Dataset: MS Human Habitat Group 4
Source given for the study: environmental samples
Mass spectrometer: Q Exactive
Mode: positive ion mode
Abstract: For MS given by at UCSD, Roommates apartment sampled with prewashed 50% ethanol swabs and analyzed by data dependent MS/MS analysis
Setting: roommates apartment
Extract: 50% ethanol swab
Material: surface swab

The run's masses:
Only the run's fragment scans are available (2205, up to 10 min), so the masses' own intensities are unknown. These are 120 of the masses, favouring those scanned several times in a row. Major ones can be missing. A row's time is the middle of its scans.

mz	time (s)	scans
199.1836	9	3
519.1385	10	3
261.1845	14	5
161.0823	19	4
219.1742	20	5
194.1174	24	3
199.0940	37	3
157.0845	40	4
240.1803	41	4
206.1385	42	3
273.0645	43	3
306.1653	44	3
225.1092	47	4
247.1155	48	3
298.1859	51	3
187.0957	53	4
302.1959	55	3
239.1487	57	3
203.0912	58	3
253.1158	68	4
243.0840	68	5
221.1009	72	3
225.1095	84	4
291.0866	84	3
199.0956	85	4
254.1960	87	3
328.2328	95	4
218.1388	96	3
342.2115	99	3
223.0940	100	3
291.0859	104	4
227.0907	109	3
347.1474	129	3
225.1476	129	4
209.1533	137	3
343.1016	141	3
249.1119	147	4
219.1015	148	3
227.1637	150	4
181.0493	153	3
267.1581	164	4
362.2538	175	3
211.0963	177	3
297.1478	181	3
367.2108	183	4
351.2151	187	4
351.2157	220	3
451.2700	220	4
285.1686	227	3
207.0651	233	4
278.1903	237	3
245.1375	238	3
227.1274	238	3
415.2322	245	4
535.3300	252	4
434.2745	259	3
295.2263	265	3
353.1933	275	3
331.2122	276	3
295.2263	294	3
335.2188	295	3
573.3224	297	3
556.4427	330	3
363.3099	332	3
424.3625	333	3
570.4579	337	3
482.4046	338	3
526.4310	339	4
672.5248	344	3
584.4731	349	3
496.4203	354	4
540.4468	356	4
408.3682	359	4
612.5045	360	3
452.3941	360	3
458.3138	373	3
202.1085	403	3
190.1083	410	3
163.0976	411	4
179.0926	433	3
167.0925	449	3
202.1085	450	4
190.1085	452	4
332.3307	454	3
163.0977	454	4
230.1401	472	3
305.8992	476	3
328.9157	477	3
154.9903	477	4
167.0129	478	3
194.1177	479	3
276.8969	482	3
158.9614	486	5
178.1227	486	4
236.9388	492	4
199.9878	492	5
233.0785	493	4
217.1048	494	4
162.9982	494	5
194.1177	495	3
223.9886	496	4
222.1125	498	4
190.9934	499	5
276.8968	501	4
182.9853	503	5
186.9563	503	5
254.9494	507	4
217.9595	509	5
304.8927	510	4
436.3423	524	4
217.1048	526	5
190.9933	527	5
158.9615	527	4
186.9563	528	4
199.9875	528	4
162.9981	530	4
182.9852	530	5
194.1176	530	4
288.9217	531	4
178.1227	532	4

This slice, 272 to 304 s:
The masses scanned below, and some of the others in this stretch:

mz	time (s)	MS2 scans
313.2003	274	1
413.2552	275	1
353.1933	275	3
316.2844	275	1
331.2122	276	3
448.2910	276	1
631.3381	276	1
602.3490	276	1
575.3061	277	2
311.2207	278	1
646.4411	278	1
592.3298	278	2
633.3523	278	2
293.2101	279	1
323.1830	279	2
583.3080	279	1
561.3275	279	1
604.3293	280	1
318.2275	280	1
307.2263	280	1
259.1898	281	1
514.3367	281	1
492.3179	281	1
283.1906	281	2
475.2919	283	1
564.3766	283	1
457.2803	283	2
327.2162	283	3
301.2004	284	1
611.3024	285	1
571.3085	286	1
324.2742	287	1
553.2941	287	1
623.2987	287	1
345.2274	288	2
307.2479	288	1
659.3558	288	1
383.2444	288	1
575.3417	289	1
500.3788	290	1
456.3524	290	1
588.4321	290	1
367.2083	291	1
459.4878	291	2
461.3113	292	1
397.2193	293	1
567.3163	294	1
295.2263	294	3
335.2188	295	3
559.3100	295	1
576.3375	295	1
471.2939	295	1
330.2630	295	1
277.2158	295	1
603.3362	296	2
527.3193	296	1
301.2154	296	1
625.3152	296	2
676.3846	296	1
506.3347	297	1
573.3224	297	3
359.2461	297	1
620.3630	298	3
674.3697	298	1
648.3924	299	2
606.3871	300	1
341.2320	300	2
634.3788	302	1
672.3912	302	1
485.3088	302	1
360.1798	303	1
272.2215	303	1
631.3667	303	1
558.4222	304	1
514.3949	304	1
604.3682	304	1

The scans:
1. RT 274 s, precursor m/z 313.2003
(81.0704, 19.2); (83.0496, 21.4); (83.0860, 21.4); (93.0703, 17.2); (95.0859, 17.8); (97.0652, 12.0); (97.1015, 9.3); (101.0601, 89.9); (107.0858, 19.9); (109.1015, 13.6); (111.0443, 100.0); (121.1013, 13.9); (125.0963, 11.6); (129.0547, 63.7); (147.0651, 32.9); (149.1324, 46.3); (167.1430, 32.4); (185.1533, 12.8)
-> Ion formula C17H29O5+; adduct and structure open. Estimated probability 0.99.
Annotated peaks: 185.1533 C11H21O2+; 167.1430 C11H19O+; 149.1324 C11H17+; 147.0651 C6H11O4+; 129.0547 C6H9O3+; 121.1013 C9H13+; 111.0443 C6H7O2+; 109.1015 C8H13+; 107.0858 C8H11+; 101.0601 C5H9O2+; 97.1015 C7H13+; 97.0652 C6H9O+; 95.0859 C7H11+; 93.0703 C7H9+; 83.0860 C6H11+; 83.0496 C5H7O+; 81.0704 C6H9+

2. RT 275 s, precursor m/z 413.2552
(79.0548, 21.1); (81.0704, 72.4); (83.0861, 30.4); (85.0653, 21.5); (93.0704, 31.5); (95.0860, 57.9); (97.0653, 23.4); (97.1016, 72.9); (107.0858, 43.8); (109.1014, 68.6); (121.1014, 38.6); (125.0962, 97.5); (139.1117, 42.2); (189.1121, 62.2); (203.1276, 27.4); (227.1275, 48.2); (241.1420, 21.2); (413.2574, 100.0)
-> Small ions: 121.1014 C9H13+, 109.1014 C8H13+, 107.0858 C8H11+, 97.1016 C7H13+, 97.0653 C6H9O+, 95.0860 C7H11+, 93.0704 C7H9+, 85.0653 C5H9O+, 83.0861 C6H11+, 81.0704 C6H9+, 79.0548 C6H7+. Formula: undetermined. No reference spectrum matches.

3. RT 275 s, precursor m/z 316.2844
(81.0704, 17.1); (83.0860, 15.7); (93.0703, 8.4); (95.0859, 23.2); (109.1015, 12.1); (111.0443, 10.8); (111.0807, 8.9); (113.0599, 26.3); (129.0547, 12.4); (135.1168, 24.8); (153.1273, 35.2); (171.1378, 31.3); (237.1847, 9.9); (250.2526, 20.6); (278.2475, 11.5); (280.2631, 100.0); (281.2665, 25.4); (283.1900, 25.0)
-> C18H38NO3+; most likely C18H37NO3 as [M+H]+. No structure assigned. Estimated probability 0.72.
Annotated peaks: 280.2631 C18H34NO+; 250.2526 C17H32N+; 171.1378 C10H19O2+; 153.1273 C10H17O+; 135.1168 C10H15+; 129.0547 C6H9O3+; 113.0599 C6H9O2+; 111.0807 C7H11O+; 111.0443 C6H7O2+; 109.1015 C8H13+; 95.0859 C7H11+; 93.0703 C7H9+; 83.0860 C6H11+; 81.0704 C6H9+

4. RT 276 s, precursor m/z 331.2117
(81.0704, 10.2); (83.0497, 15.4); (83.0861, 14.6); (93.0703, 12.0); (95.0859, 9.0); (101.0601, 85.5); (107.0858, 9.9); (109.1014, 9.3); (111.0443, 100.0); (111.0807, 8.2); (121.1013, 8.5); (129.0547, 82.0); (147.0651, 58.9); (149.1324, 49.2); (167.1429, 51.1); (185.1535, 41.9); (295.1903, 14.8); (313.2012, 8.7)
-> C17H31O6+; most likely C17H30O6 as [M+H]+. No structure assigned. Estimated probability 0.97.
Chance of each structure for C17H30O6 [M+H]+: O=C(O)CCCCCCCCCCOC(=O)CCCCC(=O)O (in silico) (0.08); CCCCCCCCC(CC(=O)O)OC(=O)CCCCC(=O)O (in silico) (0.03); none of these (0.89)
Annotated peaks: 313.2012 C17H29O5+; 295.1903 C17H27O4+; 185.1535 C11H21O2+; 167.1429 C11H19O+; 149.1324 C11H17+; 147.0651 C6H11O4+; 129.0547 C6H9O3+; 121.1013 C9H13+; 111.0807 C7H11O+; 111.0443 C6H7O2+; 109.1014 C8H13+; 107.0858 C8H11+; 101.0601 C5H9O2+; 95.0859 C7H11+; 93.0703 C7H9+; 83.0861 C6H11+; 83.0497 C5H7O+; 81.0704 C6H9+

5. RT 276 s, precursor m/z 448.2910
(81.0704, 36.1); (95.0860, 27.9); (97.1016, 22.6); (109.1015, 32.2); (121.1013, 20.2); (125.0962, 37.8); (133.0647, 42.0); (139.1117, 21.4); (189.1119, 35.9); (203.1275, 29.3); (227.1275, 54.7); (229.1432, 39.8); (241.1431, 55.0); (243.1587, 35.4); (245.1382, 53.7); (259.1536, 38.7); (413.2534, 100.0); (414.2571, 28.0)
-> Tentative composition C22H42NO8+. Another ion of the same compound would help confirm this. Estimated probability 0.59.
Annotated peaks: 413.2534 C22H37O7+; 259.1536 C13H23O5+; 245.1382 C12H21O5+; 243.1587 C13H23O4+; 241.1431 C13H21O4+; 229.1432 C12H21O4+; 227.1275 C12H19O4+; 203.1275 C10H19O4+; 189.1119 C9H17O4+; 139.1117 C9H15O+; 133.0647 C9H9O+; 121.1013 C9H13+; 109.1015 C8H13+; 97.1016 C7H13+; 95.0860 C7H11+; 81.0704 C6H9+

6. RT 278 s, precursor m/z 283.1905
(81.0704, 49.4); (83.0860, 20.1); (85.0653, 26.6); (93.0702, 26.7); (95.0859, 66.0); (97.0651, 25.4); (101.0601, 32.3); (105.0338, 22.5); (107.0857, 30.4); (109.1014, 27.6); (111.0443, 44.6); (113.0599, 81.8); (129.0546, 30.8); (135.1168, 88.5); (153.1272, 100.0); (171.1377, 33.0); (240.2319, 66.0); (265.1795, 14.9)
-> Ion formula C16H27O4+; adduct and structure open. Estimated probability 0.98.
Annotated peaks: 265.1795 C16H25O3+; 171.1377 C10H19O2+; 153.1272 C10H17O+; 135.1168 C10H15+; 129.0546 C6H9O3+; 113.0599 C6H9O2+; 111.0443 C6H7O2+; 109.1014 C8H13+; 107.0857 C8H11+; 105.0338 C7H5O+; 101.0601 C5H9O2+; 97.0651 C6H9O+; 95.0859 C7H11+; 93.0702 C7H9+; 85.0653 C5H9O+; 83.0860 C6H11+; 81.0704 C6H9+

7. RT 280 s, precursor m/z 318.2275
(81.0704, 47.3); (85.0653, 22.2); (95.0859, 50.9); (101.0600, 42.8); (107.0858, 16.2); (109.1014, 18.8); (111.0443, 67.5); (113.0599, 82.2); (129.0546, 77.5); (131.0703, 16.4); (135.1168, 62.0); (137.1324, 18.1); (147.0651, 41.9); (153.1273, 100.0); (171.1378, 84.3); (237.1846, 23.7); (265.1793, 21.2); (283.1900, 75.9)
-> C16H32NO5+; most likely C16H28O5 as [M+NH4]+. No structure assigned. Estimated probability 0.97.
Annotated peaks: 283.1900 C16H27O4+; 265.1793 C16H25O3+; 237.1846 C15H25O2+; 171.1378 C10H19O2+; 153.1273 C10H17O+; 147.0651 C6H11O4+; 137.1324 C10H17+; 135.1168 C10H15+; 131.0703 C6H11O3+; 129.0546 C6H9O3+; 113.0599 C6H9O2+; 111.0443 C6H7O2+; 109.1014 C8H13+; 107.0858 C8H11+; 101.0600 C5H9O2+; 95.0859 C7H11+; 85.0653 C5H9O+; 81.0704 C6H9+

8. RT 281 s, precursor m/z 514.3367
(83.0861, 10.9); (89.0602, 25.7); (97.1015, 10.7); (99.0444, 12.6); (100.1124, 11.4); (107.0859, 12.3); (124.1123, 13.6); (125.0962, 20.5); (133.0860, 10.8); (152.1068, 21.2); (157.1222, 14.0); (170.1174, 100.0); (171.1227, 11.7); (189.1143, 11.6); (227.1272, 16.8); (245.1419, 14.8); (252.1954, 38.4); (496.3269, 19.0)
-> Tentative composition C27H48NO8+. Estimated probability 0.62.
Annotated peaks: 496.3269 C27H46NO7+; 252.1954 C15H26NO2+; 245.1419 C15H19NO2+•; 227.1272 C12H19O4+; 189.1143 C12H15NO+•; 170.1174 C9H16NO2+; 157.1222 C9H17O2+; 152.1068 C9H14NO+; 124.1123 C8H14N+; 107.0859 C8H11+; 100.1124 C6H14N+; 99.0444 C5H7O2+; 97.1015 C7H13+; 83.0861 C6H11+

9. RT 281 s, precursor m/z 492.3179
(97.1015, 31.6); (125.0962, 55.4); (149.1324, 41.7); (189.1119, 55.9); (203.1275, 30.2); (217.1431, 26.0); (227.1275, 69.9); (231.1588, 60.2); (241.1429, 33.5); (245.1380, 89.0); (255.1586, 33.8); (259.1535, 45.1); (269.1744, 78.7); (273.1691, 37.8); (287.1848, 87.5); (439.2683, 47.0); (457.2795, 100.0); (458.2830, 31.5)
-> Small ions: 149.1324 C11H17+, 97.1015 C7H13+. Candidate ion formulas, none certain: C24H46NO9+, score 0.15. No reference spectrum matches.

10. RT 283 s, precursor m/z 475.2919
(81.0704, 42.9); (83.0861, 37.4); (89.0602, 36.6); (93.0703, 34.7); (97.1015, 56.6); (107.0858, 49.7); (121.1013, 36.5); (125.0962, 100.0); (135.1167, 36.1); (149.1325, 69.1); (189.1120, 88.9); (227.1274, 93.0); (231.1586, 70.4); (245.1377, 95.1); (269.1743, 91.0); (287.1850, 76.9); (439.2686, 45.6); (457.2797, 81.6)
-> Small ions: 149.1325 C11H17+, 135.1167 C10H15+, 121.1013 C9H13+, 107.0858 C8H11+, 97.1015 C7H13+, 93.0703 C7H9+, 89.0602 C4H9O2+, 83.0861 C6H11+, 81.0704 C6H9+. Candidate ion formulas, none certain: C25H39N4O5+, score 0.26. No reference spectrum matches.

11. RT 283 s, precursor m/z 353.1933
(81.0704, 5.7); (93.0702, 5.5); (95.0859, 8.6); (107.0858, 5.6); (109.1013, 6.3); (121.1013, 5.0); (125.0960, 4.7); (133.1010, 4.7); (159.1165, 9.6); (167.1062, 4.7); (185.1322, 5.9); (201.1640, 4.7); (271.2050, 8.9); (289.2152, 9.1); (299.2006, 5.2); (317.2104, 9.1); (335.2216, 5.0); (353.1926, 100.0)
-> Elutes with scan 4, and the two masses fit one molecule, C17H30O6, as [M+H]+ there and [M+Na]+ here. So this ion is probably C17H30NaO6+.
Annotated peaks: 353.1926 C17H30NaO6+ (precursor); 201.1640 C15H21+; 185.1322 C14H17+; 167.1062 C10H15O2+; 159.1165 C12H15+; 121.1013 C9H13+; 109.1013 C8H13+; 107.0858 C8H11+; 95.0859 C7H11+; 93.0702 C7H9+; 81.0704 C6H9+

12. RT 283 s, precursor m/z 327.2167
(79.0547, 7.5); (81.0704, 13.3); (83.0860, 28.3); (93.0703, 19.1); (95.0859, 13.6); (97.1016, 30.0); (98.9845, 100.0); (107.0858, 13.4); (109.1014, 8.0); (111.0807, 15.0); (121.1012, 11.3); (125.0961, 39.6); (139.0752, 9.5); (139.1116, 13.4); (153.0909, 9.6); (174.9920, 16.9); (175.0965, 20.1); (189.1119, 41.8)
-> Tentative composition C18H31O5+. Estimated probability 0.82.
Annotated peaks: 189.1119 C9H17O4+; 175.0965 C8H15O4+; 153.0909 C9H13O2+; 139.1116 C9H15O+; 139.0752 C8H11O2+; 121.1012 C9H13+; 111.0807 C7H11O+; 109.1014 C8H13+; 107.0858 C8H11+; 97.1016 C7H13+; 95.0859 C7H11+; 93.0703 C7H9+; 83.0860 C6H11+; 81.0704 C6H9+; 79.0547 C6H7+

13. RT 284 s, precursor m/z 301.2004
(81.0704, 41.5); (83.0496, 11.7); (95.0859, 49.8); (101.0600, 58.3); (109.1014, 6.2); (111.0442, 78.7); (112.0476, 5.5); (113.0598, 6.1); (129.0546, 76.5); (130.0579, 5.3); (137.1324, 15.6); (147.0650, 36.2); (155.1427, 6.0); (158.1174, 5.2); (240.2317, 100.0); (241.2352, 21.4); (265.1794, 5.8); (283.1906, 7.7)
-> Comes out with scan 7, and the two masses fit one molecule, C16H28O5, as [M+NH4]+ there and [M+H]+ here. The ion is then C16H29O5+.
Annotated peaks: 283.1906 C16H27O4+; 265.1794 C16H25O3+; 155.1427 C10H19O+; 147.0650 C6H11O4+; 137.1324 C10H17+; 129.0546 C6H9O3+; 113.0598 C6H9O2+; 111.0442 C6H7O2+; 109.1014 C8H13+; 101.0600 C5H9O2+; 95.0859 C7H11+; 83.0496 C5H7O+; 81.0704 C6H9+

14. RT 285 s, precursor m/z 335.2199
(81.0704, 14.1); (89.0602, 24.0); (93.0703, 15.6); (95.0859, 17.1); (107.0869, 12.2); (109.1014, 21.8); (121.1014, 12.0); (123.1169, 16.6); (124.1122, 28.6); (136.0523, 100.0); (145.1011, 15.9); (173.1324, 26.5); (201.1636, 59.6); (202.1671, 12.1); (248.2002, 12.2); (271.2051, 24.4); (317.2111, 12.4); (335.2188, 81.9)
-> Precursor loses H2O to 317.2111, CH2O2 + H2O to 271.2051. Small ions: 173.1324 C13H17+, 145.1011 C11H13+, 124.1122 C8H14N+, 123.1169 C9H15+, 121.1014 C9H13+, 109.1014 C8H13+, 95.0859 C7H11+, 93.0703 C7H9+, 89.0602 C4H9O2+, 81.0704 C6H9+. Formula: undetermined. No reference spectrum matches.

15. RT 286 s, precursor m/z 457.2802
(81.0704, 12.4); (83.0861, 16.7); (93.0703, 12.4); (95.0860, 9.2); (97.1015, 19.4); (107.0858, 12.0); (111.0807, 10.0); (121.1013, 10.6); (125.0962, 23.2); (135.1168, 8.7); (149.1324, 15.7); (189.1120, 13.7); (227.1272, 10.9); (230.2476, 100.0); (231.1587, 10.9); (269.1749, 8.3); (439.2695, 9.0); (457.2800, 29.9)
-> Small ions: 149.1324 C11H17+, 135.1168 C10H15+, 121.1013 C9H13+, 111.0807 C7H11O+, 107.0858 C8H11+, 97.1015 C7H13+, 95.0860 C7H11+, 93.0703 C7H9+, 83.0861 C6H11+, 81.0704 C6H9+. Candidate ion formulas, none certain: C25H37N4O4+, score 0.49. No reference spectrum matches.

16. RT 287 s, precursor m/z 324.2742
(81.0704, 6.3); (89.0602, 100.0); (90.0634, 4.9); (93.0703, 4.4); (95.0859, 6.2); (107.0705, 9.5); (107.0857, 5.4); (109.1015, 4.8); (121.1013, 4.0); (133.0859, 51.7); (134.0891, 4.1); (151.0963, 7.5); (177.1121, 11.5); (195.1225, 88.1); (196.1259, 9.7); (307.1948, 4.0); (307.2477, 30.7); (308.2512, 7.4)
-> Tentatively CCCCCCCCOCCOCCOCCOCCO (C16H34O5, [M+NH4]+). Estimated probability 0.63. Class: Organooxygen compounds.
Chance of each structure for C16H34O5 [M+NH4]+: CCCCCCCCOCCOCCOCCOCCO (0.63); none of these (0.37)
Annotated peaks: 307.2477 C16H35O5+; 195.1225 C8H19O5+; 177.1121 C8H17O4+; 151.0963 C6H15O4+; 121.1013 C9H13+; 109.1015 C8H13+; 107.0857 C8H11+; 107.0705 C4H11O3+; 95.0859 C7H11+; 93.0703 C7H9+; 89.0602 C4H9O2+; 81.0704 C6H9+

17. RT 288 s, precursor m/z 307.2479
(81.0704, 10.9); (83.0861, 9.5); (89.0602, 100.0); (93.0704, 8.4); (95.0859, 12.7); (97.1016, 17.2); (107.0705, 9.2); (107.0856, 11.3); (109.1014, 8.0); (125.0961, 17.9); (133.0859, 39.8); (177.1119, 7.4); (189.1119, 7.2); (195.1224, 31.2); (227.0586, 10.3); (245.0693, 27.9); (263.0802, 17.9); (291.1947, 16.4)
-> Appears at about the same time as scan 16, and the two masses fit one molecule, C16H34O5, as [M+NH4]+ there and [M+H]+ here. That would make the ion C16H35O5+.
Chance of each structure for C16H34O5 [M+H]+: CCCCCCCCOCCOCCOCCOCCO (0.34); none of these (0.66)
Annotated peaks: 195.1224 C8H19O5+; 177.1119 C8H17O4+; 109.1014 C8H13+; 107.0856 C8H11+; 107.0705 C4H11O3+; 97.1016 C7H13+; 95.0859 C7H11+; 93.0704 C7H9+; 89.0602 C4H9O2+; 83.0861 C6H11+; 81.0704 C6H9+

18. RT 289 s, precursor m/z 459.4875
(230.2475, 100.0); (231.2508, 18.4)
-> Tentative composition C28H63N2O2+. Estimated probability 0.71.
Annotated peaks: 230.2475 C14H32NO+

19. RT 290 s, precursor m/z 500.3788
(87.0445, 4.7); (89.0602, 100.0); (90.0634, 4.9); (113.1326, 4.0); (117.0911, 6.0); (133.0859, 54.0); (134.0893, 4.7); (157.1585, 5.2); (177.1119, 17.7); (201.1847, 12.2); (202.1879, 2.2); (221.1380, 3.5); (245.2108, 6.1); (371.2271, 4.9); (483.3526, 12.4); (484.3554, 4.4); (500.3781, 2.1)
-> C24H54NO9+; most likely C24H50O9 as [M+NH4]+. No structure assigned. Estimated probability 0.99.
Chance of each structure for C24H50O9 [M+NH4]+: CCCCCCCCOCCOCCOCCOCCOCCOCCOCCOCCO (0.47); CCCCC(CC)COCCOCCOCCOCCOCCOCCOCCOCCO (0.05); none of these (0.48)
Annotated peaks: 500.3781 C24H54NO9+ (precursor); 483.3526 C24H51O9+; 371.2271 C16H35O9+; 245.2108 C14H29O3+; 201.1847 C12H25O2+; 177.1119 C8H17O4+; 157.1585 C10H21O+; 117.0911 C6H13O2+; 113.1326 C8H17+; 89.0602 C4H9O2+; 87.0445 C4H7O2+

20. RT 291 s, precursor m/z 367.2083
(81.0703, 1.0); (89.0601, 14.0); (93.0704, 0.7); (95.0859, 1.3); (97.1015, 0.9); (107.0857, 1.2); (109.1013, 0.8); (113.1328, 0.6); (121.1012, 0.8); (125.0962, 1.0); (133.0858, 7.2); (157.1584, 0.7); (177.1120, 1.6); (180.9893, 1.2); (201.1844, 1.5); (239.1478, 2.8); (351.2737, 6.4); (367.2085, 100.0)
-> C18H32NaO6+; most likely C18H32O6 as [M+Na]+. No structure assigned. Another ion of the same compound would help confirm this. Estimated probability 0.92.
Annotated peaks: 367.2085 C18H32NaO6+ (precursor); 201.1844 C12H25O2+; 177.1120 C8H17O4+; 157.1584 C10H21O+; 121.1012 C9H13+; 113.1328 C8H17+; 109.1013 C8H13+; 107.0857 C8H11+; 97.1015 C7H13+; 95.0859 C7H11+; 93.0704 C7H9+; 89.0601 C4H9O2+; 81.0703 C6H9+

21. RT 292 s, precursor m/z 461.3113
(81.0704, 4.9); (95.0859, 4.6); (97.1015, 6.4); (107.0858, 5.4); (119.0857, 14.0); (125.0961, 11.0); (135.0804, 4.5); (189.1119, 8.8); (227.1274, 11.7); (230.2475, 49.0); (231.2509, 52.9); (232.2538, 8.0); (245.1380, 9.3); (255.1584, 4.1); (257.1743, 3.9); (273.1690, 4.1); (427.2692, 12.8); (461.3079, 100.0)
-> Small ions: 119.0857 C9H11+, 107.0858 C8H11+, 97.1015 C7H13+, 95.0859 C7H11+, 81.0704 C6H9+. Formula: undetermined. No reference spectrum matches.

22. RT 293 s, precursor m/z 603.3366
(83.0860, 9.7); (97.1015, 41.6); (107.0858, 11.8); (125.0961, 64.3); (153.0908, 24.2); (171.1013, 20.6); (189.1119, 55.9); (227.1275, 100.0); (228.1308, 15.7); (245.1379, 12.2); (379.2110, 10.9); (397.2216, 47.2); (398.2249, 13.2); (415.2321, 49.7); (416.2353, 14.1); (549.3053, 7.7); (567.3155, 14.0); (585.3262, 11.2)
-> Tentative composition C30H51O12+.
Annotated peaks: 585.3262 C30H49O11+; 567.3155 C30H47O10+; 549.3053 C30H45O9+; 415.2321 C21H35O8+; 397.2216 C21H33O7+; 379.2110 C21H31O6+; 245.1379 C12H21O5+; 227.1275 C12H19O4+; 189.1119 C9H17O4+; 171.1013 C9H15O3+; 153.0908 C9H13O2+; 107.0858 C8H11+; 97.1015 C7H13+; 83.0860 C6H11+

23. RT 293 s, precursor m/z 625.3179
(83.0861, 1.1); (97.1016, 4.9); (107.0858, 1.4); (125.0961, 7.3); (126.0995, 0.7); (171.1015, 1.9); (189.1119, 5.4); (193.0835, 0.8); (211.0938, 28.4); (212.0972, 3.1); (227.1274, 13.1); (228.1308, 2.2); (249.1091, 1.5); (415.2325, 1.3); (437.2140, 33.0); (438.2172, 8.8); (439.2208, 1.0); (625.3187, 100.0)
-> Tentative composition C30H50NaO12+.
Annotated peaks: 625.3187 C30H50NaO12+ (precursor); 437.2140 C21H34NaO8+; 249.1091 C12H18NaO4+; 227.1274 C12H19O4+; 211.0938 C9H16NaO4+; 189.1119 C9H17O4+; 171.1015 C9H15O3+; 107.0858 C8H11+; 97.1016 C7H13+

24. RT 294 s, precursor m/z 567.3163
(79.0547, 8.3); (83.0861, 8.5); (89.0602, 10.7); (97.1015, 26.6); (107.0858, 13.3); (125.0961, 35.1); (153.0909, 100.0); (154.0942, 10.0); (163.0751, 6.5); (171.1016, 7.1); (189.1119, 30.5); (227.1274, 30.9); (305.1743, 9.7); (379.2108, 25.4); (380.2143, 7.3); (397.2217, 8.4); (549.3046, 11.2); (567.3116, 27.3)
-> Tentative composition C30H47O10+. Another ion of the same compound would help confirm this. Estimated probability 0.60.
Annotated peaks: 567.3116 C30H47O10+ (precursor); 549.3046 C30H45O9+; 397.2217 C21H33O7+; 379.2108 C21H31O6+; 305.1743 C18H25O4+; 227.1274 C12H19O4+; 189.1119 C9H17O4+; 171.1016 C9H15O3+; 163.0751 C10H11O2+; 153.0909 C9H13O2+; 107.0858 C8H11+; 97.1015 C7H13+; 89.0602 C4H9O2+; 83.0861 C6H11+; 79.0547 C6H7+

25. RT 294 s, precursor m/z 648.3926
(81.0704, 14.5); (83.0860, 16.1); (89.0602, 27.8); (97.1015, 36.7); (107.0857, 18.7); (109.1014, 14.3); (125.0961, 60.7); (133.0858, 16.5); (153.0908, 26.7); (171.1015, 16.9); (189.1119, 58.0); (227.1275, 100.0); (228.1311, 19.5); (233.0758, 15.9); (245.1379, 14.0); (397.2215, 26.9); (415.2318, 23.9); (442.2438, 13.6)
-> Tentative composition C32H58NO12+.
Annotated peaks: 442.2438 C22H36NO8+; 415.2318 C21H35O8+; 397.2215 C21H33O7+; 245.1379 C12H21O5+; 227.1275 C12H19O4+; 189.1119 C9H17O4+; 171.1015 C9H15O3+; 153.0908 C9H13O2+; 109.1014 C8H13+; 107.0857 C8H11+; 97.1015 C7H13+; 89.0602 C4H9O2+; 83.0860 C6H11+; 81.0704 C6H9+

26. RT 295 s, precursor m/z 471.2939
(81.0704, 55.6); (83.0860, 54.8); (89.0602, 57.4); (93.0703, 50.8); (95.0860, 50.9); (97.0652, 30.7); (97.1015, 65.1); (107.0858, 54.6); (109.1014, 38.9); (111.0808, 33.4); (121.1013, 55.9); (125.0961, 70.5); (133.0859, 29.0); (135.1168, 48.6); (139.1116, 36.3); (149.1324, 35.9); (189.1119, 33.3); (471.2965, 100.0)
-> Candidate ion formulas, none certain: C25H43O8+, score 0.67. Assuming C25H43O8+: assigned ions: 189.1119 C9H17O4+, 149.1324 C11H17+, 139.1116 C9H15O+, 135.1168 C10H15+, 121.1013 C9H13+, 111.0808 C7H11O+, 109.1014 C8H13+, 107.0858 C8H11+, 97.1015 C7H13+, 97.0652 C6H9O+, 95.0860 C7H11+, 93.0703 C7H9+, 89.0602 C4H9O2+, 83.0860 C6H11+, 81.0704 C6H9+. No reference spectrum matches. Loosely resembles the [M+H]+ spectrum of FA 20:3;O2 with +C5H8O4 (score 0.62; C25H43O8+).

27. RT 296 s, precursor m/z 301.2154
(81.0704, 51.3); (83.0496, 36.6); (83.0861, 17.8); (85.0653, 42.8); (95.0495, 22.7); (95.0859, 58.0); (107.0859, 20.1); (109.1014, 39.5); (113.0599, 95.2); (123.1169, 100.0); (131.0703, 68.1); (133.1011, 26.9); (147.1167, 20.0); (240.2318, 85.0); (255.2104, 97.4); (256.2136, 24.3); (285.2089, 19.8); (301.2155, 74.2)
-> Ion formula C20H29O2+; adduct and structure open. Estimated probability 1.00.
Chance of each structure for C20H28O2 [M+H]+: Grandiflorenic acid, C=C1CC23CCC4C(C)(C(=O)O)CCCC4(C)C2=CCC1C3 (0.12); dehydroabietic acid, CC(C)c1ccc2c(c1)CCC1C(C)(C(=O)O)CCCC21C (0.05); none of these (0.83)
Annotated peaks: 301.2155 C20H29O2+ (precursor); 255.2104 C19H27+; 147.1167 C11H15+; 123.1169 C9H15+; 113.0599 C6H9O2+; 109.1014 C8H13+; 107.0859 C8H11+; 95.0859 C7H11+; 95.0495 C6H7O+; 85.0653 C5H9O+; 83.0861 C6H11+; 83.0496 C5H7O+; 81.0704 C6H9+

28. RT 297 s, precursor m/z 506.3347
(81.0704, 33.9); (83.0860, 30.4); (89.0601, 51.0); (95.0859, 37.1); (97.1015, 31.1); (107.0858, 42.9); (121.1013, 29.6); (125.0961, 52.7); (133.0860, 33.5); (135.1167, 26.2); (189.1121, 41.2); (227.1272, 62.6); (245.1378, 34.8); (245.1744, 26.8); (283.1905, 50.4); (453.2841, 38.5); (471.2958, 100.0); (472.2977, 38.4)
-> Small ions: 135.1167 C10H15+, 121.1013 C9H13+, 107.0858 C8H11+, 97.1015 C7H13+, 95.0859 C7H11+, 89.0601 C4H9O2+, 83.0860 C6H11+, 81.0704 C6H9+. Formula: undetermined. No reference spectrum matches.

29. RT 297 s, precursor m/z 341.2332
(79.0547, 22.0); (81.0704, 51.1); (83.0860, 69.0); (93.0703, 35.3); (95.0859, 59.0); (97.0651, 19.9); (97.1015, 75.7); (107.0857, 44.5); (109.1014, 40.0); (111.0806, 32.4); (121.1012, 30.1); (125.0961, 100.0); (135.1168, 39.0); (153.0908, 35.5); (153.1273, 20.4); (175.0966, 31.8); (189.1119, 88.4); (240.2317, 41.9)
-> Tentative composition C19H33O5+. Another ion of the same compound would help confirm this. Estimated probability 0.73.
Annotated peaks: 189.1119 C9H17O4+; 175.0966 C8H15O4+; 153.1273 C10H17O+; 153.0908 C9H13O2+; 135.1168 C10H15+; 121.1012 C9H13+; 111.0806 C7H11O+; 109.1014 C8H13+; 107.0857 C8H11+; 97.1015 C7H13+; 97.0651 C6H9O+; 95.0859 C7H11+; 93.0703 C7H9+; 83.0860 C6H11+; 81.0704 C6H9+; 79.0547 C6H7+

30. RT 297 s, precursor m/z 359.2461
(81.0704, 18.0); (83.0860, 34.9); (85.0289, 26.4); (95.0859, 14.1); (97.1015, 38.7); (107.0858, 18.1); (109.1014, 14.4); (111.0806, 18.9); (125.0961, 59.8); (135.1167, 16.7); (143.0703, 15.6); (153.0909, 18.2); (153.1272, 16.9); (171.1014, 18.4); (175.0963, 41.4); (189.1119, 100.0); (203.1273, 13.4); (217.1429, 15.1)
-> Small ions: 135.1167 C10H15+, 111.0806 C7H11O+, 109.1014 C8H13+, 107.0858 C8H11+, 97.1015 C7H13+, 95.0859 C7H11+, 85.0289 C4H5O2+, 83.0860 C6H11+, 81.0704 C6H9+. Formula: undetermined. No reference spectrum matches.

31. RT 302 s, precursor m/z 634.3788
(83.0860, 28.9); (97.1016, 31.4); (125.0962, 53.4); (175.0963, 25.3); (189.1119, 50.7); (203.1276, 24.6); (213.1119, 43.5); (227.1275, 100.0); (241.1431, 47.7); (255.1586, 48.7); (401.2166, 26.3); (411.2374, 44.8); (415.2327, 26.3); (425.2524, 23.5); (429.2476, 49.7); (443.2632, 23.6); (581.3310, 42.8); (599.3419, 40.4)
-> Ion formula C31H56NO12+; adduct and structure open. Estimated probability 0.99.
Annotated peaks: 599.3419 C31H51O11+; 581.3310 C31H49O10+; 443.2632 C23H39O8+; 429.2476 C22H37O8+; 425.2524 C23H37O7+; 415.2327 C21H35O8+; 411.2374 C22H35O7+; 401.2166 C20H33O8+; 255.1586 C14H23O4+; 241.1431 C13H21O4+; 227.1275 C12H19O4+; 213.1119 C11H17O4+; 203.1276 C10H19O4+; 189.1119 C9H17O4+; 175.0963 C8H15O4+; 97.1016 C7H13+; 83.0860 C6H11+

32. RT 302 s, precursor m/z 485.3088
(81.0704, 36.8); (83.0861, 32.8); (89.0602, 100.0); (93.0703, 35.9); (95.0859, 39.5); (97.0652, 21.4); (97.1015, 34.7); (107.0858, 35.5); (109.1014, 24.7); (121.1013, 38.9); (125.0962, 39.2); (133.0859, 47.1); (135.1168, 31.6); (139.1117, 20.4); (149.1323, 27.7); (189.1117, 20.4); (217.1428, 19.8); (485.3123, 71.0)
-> Candidate ion formulas, none certain: C26H45O8+, score 0.52. Assuming C26H45O8+: peaks explained: 217.1428 C11H21O4+, 189.1117 C9H17O4+, 149.1323 C11H17+, 139.1117 C9H15O+, 135.1168 C10H15+, 121.1013 C9H13+, 109.1014 C8H13+, 107.0858 C8H11+, 97.1015 C7H13+, 97.0652 C6H9O+, 95.0859 C7H11+, 93.0703 C7H9+, 89.0602 C4H9O2+, 83.0861 C6H11+, 81.0704 C6H9+. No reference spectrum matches.

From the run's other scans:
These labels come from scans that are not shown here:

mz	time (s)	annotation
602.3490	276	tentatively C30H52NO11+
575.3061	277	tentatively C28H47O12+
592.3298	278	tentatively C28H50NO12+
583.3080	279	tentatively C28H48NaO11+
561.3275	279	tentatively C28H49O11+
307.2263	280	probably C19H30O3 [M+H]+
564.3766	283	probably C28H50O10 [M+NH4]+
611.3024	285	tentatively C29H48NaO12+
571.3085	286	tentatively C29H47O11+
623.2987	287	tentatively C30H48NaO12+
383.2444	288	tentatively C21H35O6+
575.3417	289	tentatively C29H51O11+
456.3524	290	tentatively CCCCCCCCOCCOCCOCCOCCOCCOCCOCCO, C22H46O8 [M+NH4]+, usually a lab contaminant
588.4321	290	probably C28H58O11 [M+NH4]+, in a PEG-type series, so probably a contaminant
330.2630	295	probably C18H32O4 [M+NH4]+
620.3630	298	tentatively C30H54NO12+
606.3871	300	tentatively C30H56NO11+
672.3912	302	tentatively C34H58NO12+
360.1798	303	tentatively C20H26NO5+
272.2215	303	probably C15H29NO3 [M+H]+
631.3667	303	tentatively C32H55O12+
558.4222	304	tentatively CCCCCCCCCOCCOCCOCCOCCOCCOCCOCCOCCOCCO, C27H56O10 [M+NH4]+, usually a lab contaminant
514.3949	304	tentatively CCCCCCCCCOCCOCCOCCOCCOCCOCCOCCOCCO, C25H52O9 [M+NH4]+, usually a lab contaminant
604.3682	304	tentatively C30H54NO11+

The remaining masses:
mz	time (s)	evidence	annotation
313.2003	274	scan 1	C17H29O5+
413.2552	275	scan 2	unlabelled
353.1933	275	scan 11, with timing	probably [M+Na]+ of the molecule that gives 331.2122 (C17H30O6)
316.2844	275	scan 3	probably C18H37NO3 [M+H]+
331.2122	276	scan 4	probably C17H30O6 [M+H]+
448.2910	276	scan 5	tentatively C22H42NO8+
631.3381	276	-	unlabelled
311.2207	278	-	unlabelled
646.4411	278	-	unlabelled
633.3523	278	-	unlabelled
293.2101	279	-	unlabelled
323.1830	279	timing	probably [M+Na]+ of the molecule that gives 318.2275 (C16H28O5)
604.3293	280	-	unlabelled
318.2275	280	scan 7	probably C16H28O5 [M+NH4]+
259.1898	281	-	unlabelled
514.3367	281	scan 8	tentatively C27H48NO8+
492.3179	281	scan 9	unlabelled
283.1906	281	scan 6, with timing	probably [M+H-H2O]+ of the molecule that gives 318.2275 (C16H28O5)
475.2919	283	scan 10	unlabelled
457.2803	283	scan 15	unlabelled
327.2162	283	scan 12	tentatively C18H31O5+
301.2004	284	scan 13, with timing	probably [M+H]+ of the molecule that gives 318.2275 (C16H28O5)
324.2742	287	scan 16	tentatively CCCCCCCCOCCOCCOCCOCCO, C16H34O5 [M+NH4]+, usually a lab contaminant
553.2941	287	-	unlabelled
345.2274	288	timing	probably [M+H]+ of the molecule that gives 367.2083 (C18H32O6)
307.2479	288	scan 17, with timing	probably [M+H]+ of the molecule that gives 324.2742 (tentatively CCCCCCCCOCCOCCOCCOCCO), usually a lab contaminant
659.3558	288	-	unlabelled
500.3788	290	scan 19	probably C24H50O9 [M+NH4]+, in a PEG-type series, so probably a contaminant
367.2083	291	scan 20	probably C18H32O6 [M+Na]+
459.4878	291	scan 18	tentatively C28H63N2O2+
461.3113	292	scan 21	unlabelled
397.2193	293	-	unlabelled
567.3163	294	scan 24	tentatively C30H47O10+
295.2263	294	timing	probably [M+H-H2O]+ of the molecule that gives 330.2630 (C18H32O4)
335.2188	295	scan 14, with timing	probably [M+Na]+ of the molecule that gives 330.2630 (C18H32O4)
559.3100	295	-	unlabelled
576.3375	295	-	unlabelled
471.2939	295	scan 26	unlabelled
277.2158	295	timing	probably [M+H-2H2O]+ of the molecule that gives 330.2630 (C18H32O4)
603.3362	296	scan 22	tentatively C30H51O12+
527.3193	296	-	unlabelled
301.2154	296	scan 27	C20H29O2+
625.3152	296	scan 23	tentatively C30H50NaO12+
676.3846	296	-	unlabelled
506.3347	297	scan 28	unlabelled
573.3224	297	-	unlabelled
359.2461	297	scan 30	unlabelled
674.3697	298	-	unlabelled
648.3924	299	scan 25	tentatively C32H58NO12+
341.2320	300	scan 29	tentatively C19H33O5+
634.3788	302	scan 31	C31H56NO12+
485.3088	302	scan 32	unlabelled

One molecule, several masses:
- At 276 s, 2 masses probably come from one molecule, C17H30O6: 331.2122 [M+H]+ and 353.1933 [M+Na]+.
- At 280 s, 4 masses probably come from one molecule, C16H28O5: 318.2275 [M+NH4]+, 301.2004 [M+H]+, 323.1830 [M+Na]+ and 283.1906 [M+H-H2O]+.
- At 287 s, 2 masses probably come from one molecule, tentatively CCCCCCCCOCCOCCOCCOCCO (C16H34O5), usually a lab contaminant: 324.2742 [M+NH4]+ and 307.2479 [M+H]+.
- At 291 s, 2 masses probably come from one molecule, C18H32O6: 367.2083 [M+Na]+ and 345.2274 [M+H]+.
- At 295 s, 4 masses probably come from one molecule, C18H32O4: 330.2630 [M+NH4]+, 335.2188 [M+Na]+, 295.2263 [M+H-H2O]+ and 277.2158 [M+H-2H2O]+.